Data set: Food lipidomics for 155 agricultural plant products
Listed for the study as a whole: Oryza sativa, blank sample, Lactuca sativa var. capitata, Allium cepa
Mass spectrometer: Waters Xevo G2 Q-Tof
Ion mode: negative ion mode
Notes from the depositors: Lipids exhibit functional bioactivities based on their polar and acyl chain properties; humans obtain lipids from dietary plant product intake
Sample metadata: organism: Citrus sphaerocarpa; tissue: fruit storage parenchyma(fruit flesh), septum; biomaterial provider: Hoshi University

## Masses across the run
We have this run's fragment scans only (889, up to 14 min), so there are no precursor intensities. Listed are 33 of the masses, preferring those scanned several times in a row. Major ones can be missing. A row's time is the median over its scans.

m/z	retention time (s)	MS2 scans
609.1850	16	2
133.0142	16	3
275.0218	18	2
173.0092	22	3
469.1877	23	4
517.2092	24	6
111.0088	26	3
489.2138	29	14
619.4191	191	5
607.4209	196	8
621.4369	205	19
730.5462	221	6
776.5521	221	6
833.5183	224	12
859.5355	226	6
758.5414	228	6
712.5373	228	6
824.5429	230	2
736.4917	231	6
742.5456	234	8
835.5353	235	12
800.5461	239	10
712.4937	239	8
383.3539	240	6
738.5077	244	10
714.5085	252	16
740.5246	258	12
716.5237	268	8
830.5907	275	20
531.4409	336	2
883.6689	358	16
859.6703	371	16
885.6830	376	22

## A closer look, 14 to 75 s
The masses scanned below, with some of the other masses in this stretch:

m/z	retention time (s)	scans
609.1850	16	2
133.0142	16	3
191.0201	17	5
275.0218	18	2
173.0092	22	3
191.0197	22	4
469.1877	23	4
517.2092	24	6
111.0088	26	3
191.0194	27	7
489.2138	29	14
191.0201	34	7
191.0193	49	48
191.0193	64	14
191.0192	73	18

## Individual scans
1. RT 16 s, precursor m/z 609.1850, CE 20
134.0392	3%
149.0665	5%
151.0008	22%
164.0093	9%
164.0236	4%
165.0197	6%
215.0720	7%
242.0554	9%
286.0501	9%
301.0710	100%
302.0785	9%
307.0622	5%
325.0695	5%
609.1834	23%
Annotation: Tentatively Hesperidin, COc1ccc(C2CC(=O)c3c(O)cc(OC4OC(COC5OC(C)C(O)C(O)C5O)C(O)C(O)C4O)cc3O2)cc1O or a related isomer (C28H34O15, [M-H]-).
Peak formulas, by exact mass:
165.0197: C8H5O4-
215.0720: C13H11O3-
301.0710: C16H13O6-
307.0622: C18H11O5-
325.0695: C18H13O6-
609.1834: C28H33O15- (precursor)
Candidates for C28H34O15 [M-H]-, with the chance of each:
Hesperidin, COc1ccc(C2CC(=O)c3c(O)cc(OC4OC(COC5OC(C)C(O)C(O)C5O)C(O)C(O)C4O)cc3O2)cc1O, p=28%
Neohesperidin, COc1ccc(C2CC(=O)c3c(O)cc(OC4OC(CO)C(O)C(O)C4OC4OC(C)C(O)C(O)C4O)cc3O2)cc1O, p=28%
none of these, p=44%

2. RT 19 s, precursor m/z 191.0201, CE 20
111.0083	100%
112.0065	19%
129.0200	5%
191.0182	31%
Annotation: Ion C6H7O7-, likely [M-H]- of C6H8O7; structure open.
Peak formulas, by exact mass:
111.0083: C5H3O3- (loss of CH4O4)
129.0200: C5H5O4- (loss of CH2O3)
191.0182: C6H7O7- (precursor)
Candidates for C6H8O7 [M-H]-, with the chance of each:
Citric acid, O=C(O)CC(O)(CC(=O)O)C(=O)O, p=34%
Glucaro-1,4-lactone, O=C1OC(C(O)C(=O)O)C(O)C1O, p=8%
none of these, p=58%

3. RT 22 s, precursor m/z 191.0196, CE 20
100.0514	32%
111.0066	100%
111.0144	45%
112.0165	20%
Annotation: Tentative composition C6H7O7-. Much of the strong signal is not assigned to this ion.

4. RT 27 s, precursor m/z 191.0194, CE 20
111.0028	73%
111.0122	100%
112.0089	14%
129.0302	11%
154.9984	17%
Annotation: Tentative composition C6H7O7-. Much of the strong signal is not assigned to this ion.

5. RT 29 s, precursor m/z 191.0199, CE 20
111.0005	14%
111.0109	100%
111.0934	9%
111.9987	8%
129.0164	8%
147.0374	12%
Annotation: Composition C6H7O7-; not identified further. Much of the strong signal is not assigned to this ion.

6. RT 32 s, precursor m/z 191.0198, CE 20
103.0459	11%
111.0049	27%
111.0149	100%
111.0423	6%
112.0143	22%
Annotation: Tentative composition C6H7O7-. Much of the strong signal is not assigned to this ion.

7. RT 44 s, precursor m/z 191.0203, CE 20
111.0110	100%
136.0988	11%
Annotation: Composition C6H7O7-; not identified further. A better scan would help confirm this. Much of the strong signal is not assigned to this ion.

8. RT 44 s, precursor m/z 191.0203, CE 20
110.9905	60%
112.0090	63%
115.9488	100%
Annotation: Composition C6H7O7-; not identified further. A better scan would help confirm this. Much of the strong signal is not assigned to this ion.

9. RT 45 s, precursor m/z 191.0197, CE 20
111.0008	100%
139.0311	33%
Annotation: Composition C6H7O7-; not identified further. A better scan would help confirm this. Much of the strong signal is not assigned to this ion.

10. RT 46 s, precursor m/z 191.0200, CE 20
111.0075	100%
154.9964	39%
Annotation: Composition C6H7O7-; not identified further. A better scan would help confirm this.

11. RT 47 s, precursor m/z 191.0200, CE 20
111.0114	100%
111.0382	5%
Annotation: Tentative composition C6H7O7-. Much of the strong signal is not assigned to this ion.

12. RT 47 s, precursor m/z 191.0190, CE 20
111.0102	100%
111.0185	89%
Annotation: Tentative composition C6H7O7-.

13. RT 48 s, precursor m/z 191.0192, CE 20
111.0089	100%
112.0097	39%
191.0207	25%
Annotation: Ion C6H7O7-, likely [M-H]- of C6H8O7; structure open. A better scan would help confirm this.
Peak formulas, by exact mass:
111.0089: C5H3O3- (loss of CH4O4)
191.0207: C6H7O7- (precursor)
Candidates for C6H8O7 [M-H]-, with the chance of each:
Citric acid, O=C(O)CC(O)(CC(=O)O)C(=O)O, p=36%
Glucaro-1,4-lactone, O=C1OC(C(O)C(=O)O)C(O)C1O, p=5%
2-[(3R)-3,5,5-trihydroxy-2-oxooxolan-3-yl]acetic acid, O=C(O)CC1(O)CC(O)(O)OC1=O, p=3%
none of these, p=56%

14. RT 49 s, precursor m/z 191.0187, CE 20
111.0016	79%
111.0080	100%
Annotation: Ion C6H7O7-, likely [M-H]- of C6H8O7; structure open. A better scan would help confirm this.
Peak formulas, by exact mass:
111.0080: C5H3O3- (loss of CH4O4)
Candidates for C6H8O7 [M-H]-, with the chance of each:
Citric acid, O=C(O)CC(O)(CC(=O)O)C(=O)O, p=36%
Glucaro-1,4-lactone, O=C1OC(C(O)C(=O)O)C(O)C1O, p=5%
2-[(3R)-3,5,5-trihydroxy-2-oxooxolan-3-yl]acetic acid, O=C(O)CC1(O)CC(O)(O)OC1=O, p=3%
none of these, p=56%

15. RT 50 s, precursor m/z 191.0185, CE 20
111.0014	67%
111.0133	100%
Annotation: Tentative composition C6H7O7-. Much of the strong signal is not assigned to this ion.

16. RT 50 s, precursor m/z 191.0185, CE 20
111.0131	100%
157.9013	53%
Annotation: Composition C6H7O7-; not identified further. A better scan would help confirm this. Much of the strong signal is not assigned to this ion.

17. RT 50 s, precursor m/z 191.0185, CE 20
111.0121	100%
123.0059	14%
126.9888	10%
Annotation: Composition C6H7O7-; not identified further. A better scan would help confirm this. Much of the strong signal is not assigned to this ion.

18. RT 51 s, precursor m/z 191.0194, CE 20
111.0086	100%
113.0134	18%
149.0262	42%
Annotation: Ion C6H7O7-, likely [M-H]- of C6H8O7; structure open.
Peak formulas, by exact mass:
111.0086: C5H3O3- (loss of CH4O4)
Candidates for C6H8O7 [M-H]-, with the chance of each:
Citric acid, O=C(O)CC(O)(CC(=O)O)C(=O)O, p=44%
Glucaro-1,4-lactone, O=C1OC(C(O)C(=O)O)C(O)C1O, p=7%
2-[(3R)-3,5,5-trihydroxy-2-oxooxolan-3-yl]acetic acid, O=C(O)CC1(O)CC(O)(O)OC1=O, p=4%
none of these, p=45%

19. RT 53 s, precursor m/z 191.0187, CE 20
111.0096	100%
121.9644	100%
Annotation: Ion C6H7O7-, likely [M-H]- of C6H8O7; structure open. A better scan would help confirm this.
Peak formulas, by exact mass:
111.0096: C5H3O3- (loss of CH4O4)
Candidates for C6H8O7 [M-H]-, with the chance of each:
Citric acid, O=C(O)CC(O)(CC(=O)O)C(=O)O, p=36%
Glucaro-1,4-lactone, O=C1OC(C(O)C(=O)O)C(O)C1O, p=5%
2-[(3R)-3,5,5-trihydroxy-2-oxooxolan-3-yl]acetic acid, O=C(O)CC1(O)CC(O)(O)OC1=O, p=3%
none of these, p=56%

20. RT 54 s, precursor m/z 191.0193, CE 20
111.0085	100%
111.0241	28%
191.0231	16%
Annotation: Ion C6H7O7-, likely [M-H]- of C6H8O7; structure open. A better scan would help confirm this.
Peak formulas, by exact mass:
111.0085: C5H3O3- (loss of CH4O4)
Candidates for C6H8O7 [M-H]-, with the chance of each:
Citric acid, O=C(O)CC(O)(CC(=O)O)C(=O)O, p=36%
Glucaro-1,4-lactone, O=C1OC(C(O)C(=O)O)C(O)C1O, p=5%
2-[(3R)-3,5,5-trihydroxy-2-oxooxolan-3-yl]acetic acid, O=C(O)CC1(O)CC(O)(O)OC1=O, p=3%
none of these, p=56%

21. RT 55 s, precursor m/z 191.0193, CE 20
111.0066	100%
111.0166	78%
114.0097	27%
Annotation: Tentative composition C6H7O7-. Much of the strong signal is not assigned to this ion.

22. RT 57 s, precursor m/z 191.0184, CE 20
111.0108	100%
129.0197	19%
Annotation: Tentative composition C6H7O7-. A better scan would help confirm this. Much of the strong signal is not assigned to this ion.

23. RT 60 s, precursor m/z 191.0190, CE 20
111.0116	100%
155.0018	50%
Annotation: Composition C6H7O7-; not identified further. A better scan would help confirm this. Much of the strong signal is not assigned to this ion.

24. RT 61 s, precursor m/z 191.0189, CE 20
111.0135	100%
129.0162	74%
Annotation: Composition C6H7O7-; not identified further. A better scan would help confirm this. Much of the strong signal is not assigned to this ion.

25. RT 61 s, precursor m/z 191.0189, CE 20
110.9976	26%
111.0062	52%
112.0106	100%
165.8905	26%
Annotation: Tentative composition C6H7O7-. A better scan would help confirm this. Much of the strong signal is not assigned to this ion.

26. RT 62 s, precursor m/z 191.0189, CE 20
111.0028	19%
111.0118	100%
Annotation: Tentative composition C6H7O7-. Much of the strong signal is not assigned to this ion.

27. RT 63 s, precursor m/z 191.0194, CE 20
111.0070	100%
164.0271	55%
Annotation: Tentative composition C6H7O7-. A better scan would help confirm this. Much of the strong signal is not assigned to this ion.

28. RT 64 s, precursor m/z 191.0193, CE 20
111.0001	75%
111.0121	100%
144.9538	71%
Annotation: Tentative composition C6H7O7-. Much of the strong signal is not assigned to this ion.

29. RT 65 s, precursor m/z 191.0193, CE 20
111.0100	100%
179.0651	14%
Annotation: Tentatively Citric acid, O=C(O)CC(O)(CC(=O)O)C(=O)O or a related isomer (C6H8O7, [M-H]-). A better scan would help confirm this.
Peak formulas, by exact mass:
111.0100: C5H3O3- (loss of CH4O4)
Candidates for C6H8O7 [M-H]-, with the chance of each:
Citric acid, O=C(O)CC(O)(CC(=O)O)C(=O)O, p=12%
none of these, p=88%

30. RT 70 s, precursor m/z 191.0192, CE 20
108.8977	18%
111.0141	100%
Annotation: Tentative composition C6H7O7-. A better scan would help confirm this. Much of the strong signal is not assigned to this ion.

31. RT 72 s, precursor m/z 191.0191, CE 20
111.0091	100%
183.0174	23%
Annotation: Tentatively Citric acid, O=C(O)CC(O)(CC(=O)O)C(=O)O or a related isomer (C6H8O7, [M-H]-). A better scan would help confirm this.
Peak formulas, by exact mass:
111.0091: C5H3O3- (loss of CH4O4)
Candidates for C6H8O7 [M-H]-, with the chance of each:
Citric acid, O=C(O)CC(O)(CC(=O)O)C(=O)O, p=12%
none of these, p=88%

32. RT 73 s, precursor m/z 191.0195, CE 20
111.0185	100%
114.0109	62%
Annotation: Tentative composition C6H7O7-. A better scan would help confirm this. Much of the strong signal is not assigned to this ion.

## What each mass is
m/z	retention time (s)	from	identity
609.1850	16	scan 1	tentatively Hesperidin or an isomer, C28H34O15 [M-H]-
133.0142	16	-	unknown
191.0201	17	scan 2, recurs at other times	probably C6H8O7 [M-H]- (perhaps background, or a peak's tail)
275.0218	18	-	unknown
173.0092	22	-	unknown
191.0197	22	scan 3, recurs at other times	tentatively C6H7O7- (the spectrum may be mixed) (perhaps background, or a peak's tail)
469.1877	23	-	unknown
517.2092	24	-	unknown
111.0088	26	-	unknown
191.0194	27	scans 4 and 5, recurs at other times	tentatively C6H7O7- (the spectrum may be mixed) (perhaps background, or a peak's tail)
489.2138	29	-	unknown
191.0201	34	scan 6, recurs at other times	tentatively C6H7O7- (the spectrum may be mixed) (perhaps background, or a peak's tail)
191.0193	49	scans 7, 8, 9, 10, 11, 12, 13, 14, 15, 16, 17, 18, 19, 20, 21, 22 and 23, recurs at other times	probably C6H8O7 [M-H]- (perhaps background, or a peak's tail)
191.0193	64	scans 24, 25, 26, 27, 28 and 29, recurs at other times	tentatively Citric acid or an isomer, C6H8O7 [M-H]- (perhaps background, or a peak's tail)
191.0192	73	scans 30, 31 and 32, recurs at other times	tentatively Citric acid or an isomer, C6H8O7 [M-H]- (perhaps background, or a peak's tail)